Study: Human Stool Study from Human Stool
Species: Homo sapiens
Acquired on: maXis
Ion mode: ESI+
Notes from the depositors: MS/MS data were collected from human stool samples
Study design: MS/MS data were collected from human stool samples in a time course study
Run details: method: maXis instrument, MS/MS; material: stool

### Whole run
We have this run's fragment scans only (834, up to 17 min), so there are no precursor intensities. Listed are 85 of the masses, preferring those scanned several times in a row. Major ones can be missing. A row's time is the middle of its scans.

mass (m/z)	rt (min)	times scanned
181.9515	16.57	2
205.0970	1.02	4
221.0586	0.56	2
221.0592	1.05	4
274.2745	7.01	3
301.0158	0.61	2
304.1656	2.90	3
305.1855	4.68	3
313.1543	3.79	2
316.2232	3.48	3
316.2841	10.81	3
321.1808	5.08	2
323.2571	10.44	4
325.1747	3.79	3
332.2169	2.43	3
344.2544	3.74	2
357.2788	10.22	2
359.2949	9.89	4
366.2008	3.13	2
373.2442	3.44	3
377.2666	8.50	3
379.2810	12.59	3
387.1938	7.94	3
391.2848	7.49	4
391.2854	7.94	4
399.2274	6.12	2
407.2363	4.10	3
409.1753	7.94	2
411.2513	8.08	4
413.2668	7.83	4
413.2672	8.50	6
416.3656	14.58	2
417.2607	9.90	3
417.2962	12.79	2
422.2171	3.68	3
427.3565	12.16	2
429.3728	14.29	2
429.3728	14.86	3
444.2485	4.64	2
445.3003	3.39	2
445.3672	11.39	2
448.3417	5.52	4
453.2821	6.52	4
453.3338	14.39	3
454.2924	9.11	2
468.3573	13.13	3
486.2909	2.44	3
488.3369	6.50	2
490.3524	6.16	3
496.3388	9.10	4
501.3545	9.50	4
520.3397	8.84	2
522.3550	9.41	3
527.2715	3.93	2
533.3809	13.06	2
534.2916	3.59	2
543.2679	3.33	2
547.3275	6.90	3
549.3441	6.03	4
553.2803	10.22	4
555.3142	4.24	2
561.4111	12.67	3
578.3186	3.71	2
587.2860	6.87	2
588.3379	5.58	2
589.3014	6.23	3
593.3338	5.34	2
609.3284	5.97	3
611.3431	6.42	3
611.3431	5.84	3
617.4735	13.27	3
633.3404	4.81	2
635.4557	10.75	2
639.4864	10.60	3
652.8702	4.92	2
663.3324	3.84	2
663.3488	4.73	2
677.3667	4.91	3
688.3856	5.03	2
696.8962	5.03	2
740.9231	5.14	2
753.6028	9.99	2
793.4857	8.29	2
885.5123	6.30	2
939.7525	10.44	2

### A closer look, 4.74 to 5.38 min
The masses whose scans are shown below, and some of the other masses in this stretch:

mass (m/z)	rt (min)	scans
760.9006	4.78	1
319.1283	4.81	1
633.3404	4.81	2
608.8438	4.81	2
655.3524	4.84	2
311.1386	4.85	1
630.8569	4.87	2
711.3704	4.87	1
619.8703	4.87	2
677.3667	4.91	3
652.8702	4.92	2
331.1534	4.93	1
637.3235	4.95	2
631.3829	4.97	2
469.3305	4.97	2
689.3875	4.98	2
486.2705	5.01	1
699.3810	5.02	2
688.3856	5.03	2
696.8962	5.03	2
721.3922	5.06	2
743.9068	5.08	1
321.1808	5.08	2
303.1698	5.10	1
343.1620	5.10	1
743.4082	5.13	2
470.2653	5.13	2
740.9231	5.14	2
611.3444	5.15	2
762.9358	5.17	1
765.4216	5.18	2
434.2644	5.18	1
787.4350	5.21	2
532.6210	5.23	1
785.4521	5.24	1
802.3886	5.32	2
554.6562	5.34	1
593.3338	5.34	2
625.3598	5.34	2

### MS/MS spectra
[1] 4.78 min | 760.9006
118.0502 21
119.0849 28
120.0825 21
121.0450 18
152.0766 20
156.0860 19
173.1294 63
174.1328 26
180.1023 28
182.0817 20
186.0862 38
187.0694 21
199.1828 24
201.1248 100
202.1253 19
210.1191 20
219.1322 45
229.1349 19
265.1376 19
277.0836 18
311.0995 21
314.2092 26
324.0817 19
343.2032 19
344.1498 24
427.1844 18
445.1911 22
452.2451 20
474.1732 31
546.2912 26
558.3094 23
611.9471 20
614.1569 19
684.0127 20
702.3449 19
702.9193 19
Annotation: By mass alone: 118.0502 C4H8NO3+. No formula scored well. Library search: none.

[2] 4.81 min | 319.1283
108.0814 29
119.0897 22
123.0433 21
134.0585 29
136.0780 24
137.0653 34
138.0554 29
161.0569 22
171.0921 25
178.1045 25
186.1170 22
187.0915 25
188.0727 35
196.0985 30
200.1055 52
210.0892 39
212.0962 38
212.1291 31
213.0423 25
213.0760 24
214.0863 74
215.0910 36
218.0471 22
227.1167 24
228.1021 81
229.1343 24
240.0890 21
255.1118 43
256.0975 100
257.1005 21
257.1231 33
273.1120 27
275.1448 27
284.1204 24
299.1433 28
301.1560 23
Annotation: Tentative composition C16H19N2O5+. A better scan would help confirm this. Estimated probability 0.77.
Peak assignments: 108.0814: C7H10N+; 123.0433: C7H7O2+; 138.0554: C7H8NO2+; 161.0569: C5H9N2O4+; 171.0921: C11H11N2+; 196.0985: C10H14NO3+; 210.0892: C11H14O4+•; 212.0962: C13H12N2O+•; 213.0423: C12H7NO3+•; 213.0760: C10H13O5+; 214.0863: C13H12NO2+; 227.1167: C14H15N2O+ (C2H4O4 lost); 228.1021: C14H14NO2+ (C2H5NO3 lost); 229.1343: C14H17N2O+ (C2H2O4 lost); 240.0890: C14H12N2O2+•; 255.1118: C15H15N2O2+ (CH2O2 + H2O lost); 256.0975: C15H14NO3+ (CH5NO2 lost)

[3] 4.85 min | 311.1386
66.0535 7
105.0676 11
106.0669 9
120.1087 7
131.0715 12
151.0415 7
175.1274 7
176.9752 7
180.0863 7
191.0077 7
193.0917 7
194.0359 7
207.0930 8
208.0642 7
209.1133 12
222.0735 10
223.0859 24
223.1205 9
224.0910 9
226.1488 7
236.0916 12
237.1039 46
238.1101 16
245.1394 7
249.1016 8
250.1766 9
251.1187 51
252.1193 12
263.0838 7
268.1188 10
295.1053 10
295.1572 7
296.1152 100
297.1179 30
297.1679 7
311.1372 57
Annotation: Likely formula C18H18N2O3 ([M+H]+, ion C18H19N2O3+). Estimated probability 0.97.
Candidates for C18H18N2O3 [M+H]+, with the chance of each: Orantinib, Cc1[nH]c(C=C2C(O)=Nc3ccccc32)c(C)c1CCC(=O)O: 0.26; not listed: 0.74
Peak assignments: 131.0715: C6H11O3+; 207.0930: C14H11N2+; 223.0859: C14H11N2O+ (C4H8O2 lost); 237.1039: C15H13N2O+ (C3H6O2 lost); 249.1016: C16H13N2O+ (C2H6O2 lost); 251.1187: C16H15N2O+ (C2H4O2 lost); 263.0838: C16H11N2O2+; 296.1152: C17H16N2O3+•; 311.1372: precursor

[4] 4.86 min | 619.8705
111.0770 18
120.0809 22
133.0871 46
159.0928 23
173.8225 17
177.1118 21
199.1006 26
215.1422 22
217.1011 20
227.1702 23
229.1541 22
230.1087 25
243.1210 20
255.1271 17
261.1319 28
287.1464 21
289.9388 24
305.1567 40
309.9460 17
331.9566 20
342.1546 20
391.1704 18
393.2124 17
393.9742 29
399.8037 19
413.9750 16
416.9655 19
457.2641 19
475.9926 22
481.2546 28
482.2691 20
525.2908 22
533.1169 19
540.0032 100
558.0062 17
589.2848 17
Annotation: Likely inorganic or metal-containing ion. A better scan would help confirm this. Estimated probability 0.74.

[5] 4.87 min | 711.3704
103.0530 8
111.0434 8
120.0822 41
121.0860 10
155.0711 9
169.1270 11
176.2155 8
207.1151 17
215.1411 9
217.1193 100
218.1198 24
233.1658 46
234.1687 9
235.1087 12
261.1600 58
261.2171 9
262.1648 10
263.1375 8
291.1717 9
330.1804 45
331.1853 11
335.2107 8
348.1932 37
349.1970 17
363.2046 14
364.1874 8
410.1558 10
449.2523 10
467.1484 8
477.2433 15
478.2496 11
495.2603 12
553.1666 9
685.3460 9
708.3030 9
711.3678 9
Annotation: Likely formula C36H50N6O9 ([M+H]+, ion C36H51N6O9+). Estimated probability 0.91.
Peak assignments: 111.0434: C6H7O2+; 120.0822: C8H10N+; 155.0711: C8H11O3+; 233.1658: C14H21N2O+; 235.1087: C12H15N2O3+; 261.1600: C15H21N2O2+; 261.2171: C13H29N2O3+; 291.1717: C16H23N2O3+; 348.1932: C18H26N3O4+; 364.1874: C18H26N3O5+; 410.1558: C18H24N3O8+; 467.1484: C24H23N2O8+; 478.2496: C19H36N5O9+; 711.3678: precursor

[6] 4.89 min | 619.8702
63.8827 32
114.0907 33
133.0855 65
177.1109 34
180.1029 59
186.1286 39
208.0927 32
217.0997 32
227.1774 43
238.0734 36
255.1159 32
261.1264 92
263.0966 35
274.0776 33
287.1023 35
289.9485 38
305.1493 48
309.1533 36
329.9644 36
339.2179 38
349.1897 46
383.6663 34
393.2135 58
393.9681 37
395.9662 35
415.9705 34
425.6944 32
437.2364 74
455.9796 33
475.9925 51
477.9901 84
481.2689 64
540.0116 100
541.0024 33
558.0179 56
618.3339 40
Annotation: Likely inorganic or metal-containing ion. A better scan would help confirm this. Estimated probability 0.78.

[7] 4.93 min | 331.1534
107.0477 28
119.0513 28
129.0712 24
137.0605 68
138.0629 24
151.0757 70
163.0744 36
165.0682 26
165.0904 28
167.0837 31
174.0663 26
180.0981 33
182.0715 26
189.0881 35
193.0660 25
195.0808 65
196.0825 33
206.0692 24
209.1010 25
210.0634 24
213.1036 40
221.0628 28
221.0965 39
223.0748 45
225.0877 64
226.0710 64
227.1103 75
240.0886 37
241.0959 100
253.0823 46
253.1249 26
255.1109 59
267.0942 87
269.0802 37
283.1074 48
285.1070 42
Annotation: Likely formula C19H22O5 ([M+H]+, ion C19H23O5+). Much of the strong signal is not assigned to this ion.

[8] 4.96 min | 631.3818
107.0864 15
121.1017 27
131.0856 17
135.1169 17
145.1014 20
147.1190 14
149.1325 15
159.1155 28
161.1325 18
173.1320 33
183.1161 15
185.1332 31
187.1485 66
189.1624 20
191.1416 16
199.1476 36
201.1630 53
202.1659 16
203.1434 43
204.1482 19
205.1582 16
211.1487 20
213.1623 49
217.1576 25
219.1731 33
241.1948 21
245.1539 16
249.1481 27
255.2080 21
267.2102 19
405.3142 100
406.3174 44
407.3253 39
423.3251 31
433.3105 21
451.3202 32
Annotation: The ion is C36H55O9+. Estimated probability 0.97.
Peak assignments: 107.0864: C8H11+; 121.1017: C9H13+; 131.0856: C10H11+; 135.1169: C10H15+; 145.1014: C11H13+; 149.1325: C11H17+; 161.1325: C12H17+; 173.1320: C13H17+; 183.1161: C14H15+; 185.1332: C14H17+; 187.1485: C14H19+; 199.1476: C15H19+; 201.1630: C15H21+; 203.1434: C14H19O+; 205.1582: C14H21O+; 211.1487: C16H19+; 217.1576: C15H21O+; 241.1948: C18H25+; 245.1539: C16H21O2+; 249.1481: C15H21O3+; 267.2102: C20H27+; 405.3142: C29H41O+; 423.3251: C29H43O2+; 433.3105: C30H41O2+; 451.3202: C30H43O3+

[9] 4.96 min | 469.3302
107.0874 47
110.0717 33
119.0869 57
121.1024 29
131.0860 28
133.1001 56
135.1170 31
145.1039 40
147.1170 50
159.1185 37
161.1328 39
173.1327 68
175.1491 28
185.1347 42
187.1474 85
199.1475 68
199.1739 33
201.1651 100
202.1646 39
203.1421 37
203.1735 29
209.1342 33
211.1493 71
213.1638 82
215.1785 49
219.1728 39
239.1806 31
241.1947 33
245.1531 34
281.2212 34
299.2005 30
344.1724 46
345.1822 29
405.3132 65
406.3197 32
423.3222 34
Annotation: The ion is C30H45O4+. Estimated probability 1.00.
Candidates, with the chance of each: Quillaic acid, CC1(C)CCC2(C(=O)O)C(O)CC3(C)C(=CCC4C5(C)CCC(O)C(C)(C=O)C5CCC43C)C2C1 as [M+H-H2O]+: 0.28; Liquidambaric lactone, CC1(C)CCC23CCC4(C)C5(C)CCC6C(C)(C)C(=O)CCC6(C)C5C5OC5C4(OC2=O)C3C1 as [M+H]+: 0.06; not listed: 0.66
Peak assignments: 119.0869: C9H11+; 121.1024: C9H13+; 131.0860: C10H11+; 135.1170: C10H15+; 147.1170: C11H15+; 161.1328: C12H17+; 173.1327: C13H17+; 175.1491: C13H19+; 187.1474: C14H19+; 199.1475: C15H19+; 201.1651: C15H21+; 203.1421: C14H19O+; 209.1342: C16H17+; 211.1493: C16H19+; 213.1638: C16H21+; 215.1785: C16H23+; 239.1806: C18H23+; 241.1947: C18H25+; 245.1531: C16H21O2+; 299.2005: C20H27O2+; 405.3132: C29H41O+ (CH2O2 + H2O lost)

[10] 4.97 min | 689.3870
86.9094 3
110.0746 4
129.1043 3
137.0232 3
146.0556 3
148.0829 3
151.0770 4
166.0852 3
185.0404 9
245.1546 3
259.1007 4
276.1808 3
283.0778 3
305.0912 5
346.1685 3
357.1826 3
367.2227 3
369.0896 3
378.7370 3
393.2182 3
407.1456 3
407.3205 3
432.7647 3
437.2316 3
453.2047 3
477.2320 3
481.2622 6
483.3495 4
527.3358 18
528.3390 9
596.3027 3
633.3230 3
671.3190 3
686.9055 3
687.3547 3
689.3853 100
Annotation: Precursor loses C4H8 to 633.3230, C6H10O5 to 527.3358. No formula scored well. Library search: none.

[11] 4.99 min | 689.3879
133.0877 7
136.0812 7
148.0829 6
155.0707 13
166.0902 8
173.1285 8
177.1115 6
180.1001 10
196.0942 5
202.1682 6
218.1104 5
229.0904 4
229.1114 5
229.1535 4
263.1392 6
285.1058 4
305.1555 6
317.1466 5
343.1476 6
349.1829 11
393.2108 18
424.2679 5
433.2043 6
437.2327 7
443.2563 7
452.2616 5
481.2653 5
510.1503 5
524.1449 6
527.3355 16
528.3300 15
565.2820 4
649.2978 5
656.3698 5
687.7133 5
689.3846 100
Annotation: Tentative composition C36H58NaO11+. Estimated probability 0.57. Likely class: Prenol lipids.
Peak assignments: 155.0707: C8H11O3+; 177.1115: C8H17O4+; 218.1104: C17H14+•; 317.1466: C11H25O10+; 433.2043: C18H34NaO10+; 437.2327: C25H34NaO5+; 527.3355: C30H48NaO6+; 689.3846: precursor

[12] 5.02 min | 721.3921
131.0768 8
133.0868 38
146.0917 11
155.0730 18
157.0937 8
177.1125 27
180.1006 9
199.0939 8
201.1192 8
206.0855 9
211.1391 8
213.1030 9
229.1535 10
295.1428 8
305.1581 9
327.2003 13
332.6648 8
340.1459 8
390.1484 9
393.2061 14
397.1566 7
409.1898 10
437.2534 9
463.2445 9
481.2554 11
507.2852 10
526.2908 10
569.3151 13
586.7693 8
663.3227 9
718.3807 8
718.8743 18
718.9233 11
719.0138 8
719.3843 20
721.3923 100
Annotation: By mass alone: 146.0917 C5H12N3O2+, 133.0868 C6H13O3+. Possible markers: 133.0868 (polyethylene glycol unit). No formula scored well. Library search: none.

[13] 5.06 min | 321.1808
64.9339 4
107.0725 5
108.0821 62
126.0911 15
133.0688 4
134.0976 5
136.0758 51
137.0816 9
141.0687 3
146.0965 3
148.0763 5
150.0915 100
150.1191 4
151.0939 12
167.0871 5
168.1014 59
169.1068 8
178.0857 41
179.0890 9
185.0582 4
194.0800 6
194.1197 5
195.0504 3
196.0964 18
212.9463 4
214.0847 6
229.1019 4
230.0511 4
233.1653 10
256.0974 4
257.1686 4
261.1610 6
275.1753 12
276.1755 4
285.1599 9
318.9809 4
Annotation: Likely formula C17H24N2O4 ([M+H]+, ion C17H25N2O4+). Estimated probability 0.87.
Peak assignments: 108.0821: C7H10N+; 126.0911: C7H12NO+; 134.0976: C9H12N+; 136.0758: C8H10NO+; 148.0763: C9H10NO+; 150.0915: C9H12NO+; 167.0871: C13H11+; 168.1014: C9H14NO2+; 178.0857: C10H12NO2+; 196.0964: C10H14NO3+; 233.1653: C14H21N2O+ (C3H4O3 lost); 261.1610: C15H21N2O2+ (C2H4O2 lost); 275.1753: C16H23N2O2+ (CH2O2 lost); 285.1599: C17H21N2O2+ (2 H2O lost)

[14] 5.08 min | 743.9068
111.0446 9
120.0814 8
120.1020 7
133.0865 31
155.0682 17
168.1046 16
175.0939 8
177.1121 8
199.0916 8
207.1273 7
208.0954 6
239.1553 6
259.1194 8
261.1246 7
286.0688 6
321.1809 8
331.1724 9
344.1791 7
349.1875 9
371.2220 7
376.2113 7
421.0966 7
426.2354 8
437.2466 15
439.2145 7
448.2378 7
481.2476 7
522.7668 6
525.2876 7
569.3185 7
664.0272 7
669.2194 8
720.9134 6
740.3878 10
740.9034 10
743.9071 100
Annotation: By mass alone: 120.1020 C5H14NO2+, 120.0814 C8H10N+. Possible markers: 120.0814 (phenylalanine immonium). No formula scored well. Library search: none.

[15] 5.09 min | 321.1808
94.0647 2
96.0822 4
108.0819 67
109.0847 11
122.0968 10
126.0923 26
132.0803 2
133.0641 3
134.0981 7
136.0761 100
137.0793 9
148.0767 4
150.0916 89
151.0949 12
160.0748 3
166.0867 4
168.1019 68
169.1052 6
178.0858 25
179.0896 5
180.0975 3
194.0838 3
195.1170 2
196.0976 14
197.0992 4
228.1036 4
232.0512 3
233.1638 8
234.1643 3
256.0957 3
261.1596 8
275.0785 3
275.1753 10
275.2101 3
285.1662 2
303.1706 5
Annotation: The ion is C17H25N2O4+. Estimated probability 1.00.
Peak assignments: 108.0819: C7H10N+; 122.0968: C8H12N+; 126.0923: C7H12NO+; 136.0761: C8H10NO+; 148.0767: C9H10NO+; 150.0916: C9H12NO+; 168.1019: C9H14NO2+; 178.0858: C10H12NO2+; 196.0976: C10H14NO3+; 228.1036: C14H14NO2+; 233.1638: C14H21N2O+ (C3H4O3 lost); 261.1596: C15H21N2O2+ (C2H4O2 lost); 275.1753: C16H23N2O2+ (CH2O2 lost); 303.1706: C17H23N2O3+ (H2O lost)

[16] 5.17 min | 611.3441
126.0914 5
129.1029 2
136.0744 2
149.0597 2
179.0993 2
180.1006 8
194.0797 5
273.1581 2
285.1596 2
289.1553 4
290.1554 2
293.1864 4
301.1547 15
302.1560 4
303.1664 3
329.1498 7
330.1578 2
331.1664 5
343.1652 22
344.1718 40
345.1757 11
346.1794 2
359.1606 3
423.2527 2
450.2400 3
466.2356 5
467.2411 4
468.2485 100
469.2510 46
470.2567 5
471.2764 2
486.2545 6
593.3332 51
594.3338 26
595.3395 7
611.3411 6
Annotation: Likely formula C33H46N4O7 ([M+H]+, ion C33H47N4O7+). Estimated probability 0.98.
Candidates for C33H46N4O7 [M+H]+, with the chance of each: CCC1C(C=C2NC(Cc3[nH]c(CC4NC(=O)C(C(C)O)=C4C)c(C)c3CCC(=O)O)=C(CCC(=O)O)C2C)NC(=O)C1C: 0.06; CC=C1C(O)NC(Cc2[nH]c(C=c3[nH]c(=C(O)C4NC(=O)C(C)C4CC)c(C)c3CCC(=O)O)c(CCC(=O)O)c2C)C1C: 0.06; not listed: 0.88
Peak assignments: 126.0914: C7H12NO+; 289.1553: C16H21N2O3+; 301.1547: C17H21N2O3+; 329.1498: C18H21N2O4+; 331.1664: C18H23N2O4+; 343.1652: C19H23N2O4+; 344.1718: C16H26NO7+; 467.2411: C28H35O6+; 468.2485: C26H34N3O5+; 593.3332: C33H45N4O6+ (H2O lost); 611.3411: precursor

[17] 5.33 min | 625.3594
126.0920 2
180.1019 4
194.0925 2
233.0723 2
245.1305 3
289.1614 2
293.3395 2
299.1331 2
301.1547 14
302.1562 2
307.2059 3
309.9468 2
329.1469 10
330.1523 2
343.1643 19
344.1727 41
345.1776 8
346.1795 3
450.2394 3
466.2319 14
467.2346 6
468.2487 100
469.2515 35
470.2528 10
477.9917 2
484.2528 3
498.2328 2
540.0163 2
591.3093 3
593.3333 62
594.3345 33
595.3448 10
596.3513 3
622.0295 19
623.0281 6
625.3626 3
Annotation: Likely formula C34H48N4O7 ([M+H]+, ion C34H49N4O7+). Estimated probability 0.94.
Peak assignments: 180.1019: C10H14NO2+; 301.1547: C17H21N2O3+; 329.1469: C13H21N4O6+; 344.1727: C16H26NO7+; 466.2319: C26H32N3O5+; 468.2487: C26H34N3O5+; 593.3333: C33H45N4O6+ (CH4O lost); 625.3626: precursor

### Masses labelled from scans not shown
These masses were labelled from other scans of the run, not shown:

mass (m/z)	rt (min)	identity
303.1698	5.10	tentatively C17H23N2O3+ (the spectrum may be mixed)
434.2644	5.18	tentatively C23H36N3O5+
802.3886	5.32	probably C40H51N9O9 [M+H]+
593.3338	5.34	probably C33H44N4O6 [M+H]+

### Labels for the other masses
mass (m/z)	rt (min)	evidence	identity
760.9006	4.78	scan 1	no label
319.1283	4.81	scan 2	tentatively C16H19N2O5+
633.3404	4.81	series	likely a PEG-type polymer or detergent, in a series with steps of C2H4O
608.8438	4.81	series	likely a PEG-type polymer or detergent, in a series with steps of C2H4O
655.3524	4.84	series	likely a PEG-type polymer or detergent, in a series with steps of C2H4O
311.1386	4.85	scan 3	probably C18H18N2O3 [M+H]+
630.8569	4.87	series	likely a PEG-type polymer or detergent, in a series with steps of C2H4O
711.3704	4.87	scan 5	probably C36H50N6O9 [M+H]+
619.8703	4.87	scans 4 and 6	probably an inorganic or metal-containing ion
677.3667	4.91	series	likely a PEG-type polymer or detergent, in a series with steps of C2H4O
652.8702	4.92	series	likely a PEG-type polymer or detergent, in a series with steps of C2H4O
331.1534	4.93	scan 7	probably C19H22O5 [M+H]+ (the spectrum may be mixed)
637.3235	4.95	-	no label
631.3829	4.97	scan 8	C36H55O9+
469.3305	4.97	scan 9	C30H45O4+
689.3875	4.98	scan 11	tentatively C36H58NaO11+
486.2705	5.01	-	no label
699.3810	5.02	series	likely a PEG-type polymer or detergent, in a series with steps of C2H4O
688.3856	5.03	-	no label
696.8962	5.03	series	likely a PEG-type polymer or detergent, in a series with steps of C2H4O
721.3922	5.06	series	likely a PEG-type polymer or detergent, in a series with steps of C2H4O
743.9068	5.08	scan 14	no label
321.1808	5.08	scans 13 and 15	probably C17H24N2O4 [M+H]+
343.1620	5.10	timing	probably [M+Na]+ of the molecule that gives 321.1808 (C17H24N2O4)
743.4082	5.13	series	likely a PEG-type polymer or detergent, in a series with steps of C2H4O
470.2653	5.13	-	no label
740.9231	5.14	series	likely a PEG-type polymer or detergent, in a series with steps of C2H4O
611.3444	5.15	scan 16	probably C33H46N4O7 [M+H]+
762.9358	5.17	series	likely a PEG-type polymer or detergent, in a series with steps of C2H4O
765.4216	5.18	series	likely a PEG-type polymer or detergent, in a series with steps of C2H4O
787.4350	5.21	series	likely a PEG-type polymer or detergent, in a series with steps of C2H4O
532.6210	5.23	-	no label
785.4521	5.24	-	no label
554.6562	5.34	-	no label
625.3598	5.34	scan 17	probably C34H48N4O7 [M+H]+

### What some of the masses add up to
- At 5.08 min, 2 masses probably come from one molecule, C17H24N2O4: 321.1808 [M+H]+ and 343.1620 [M+Na]+.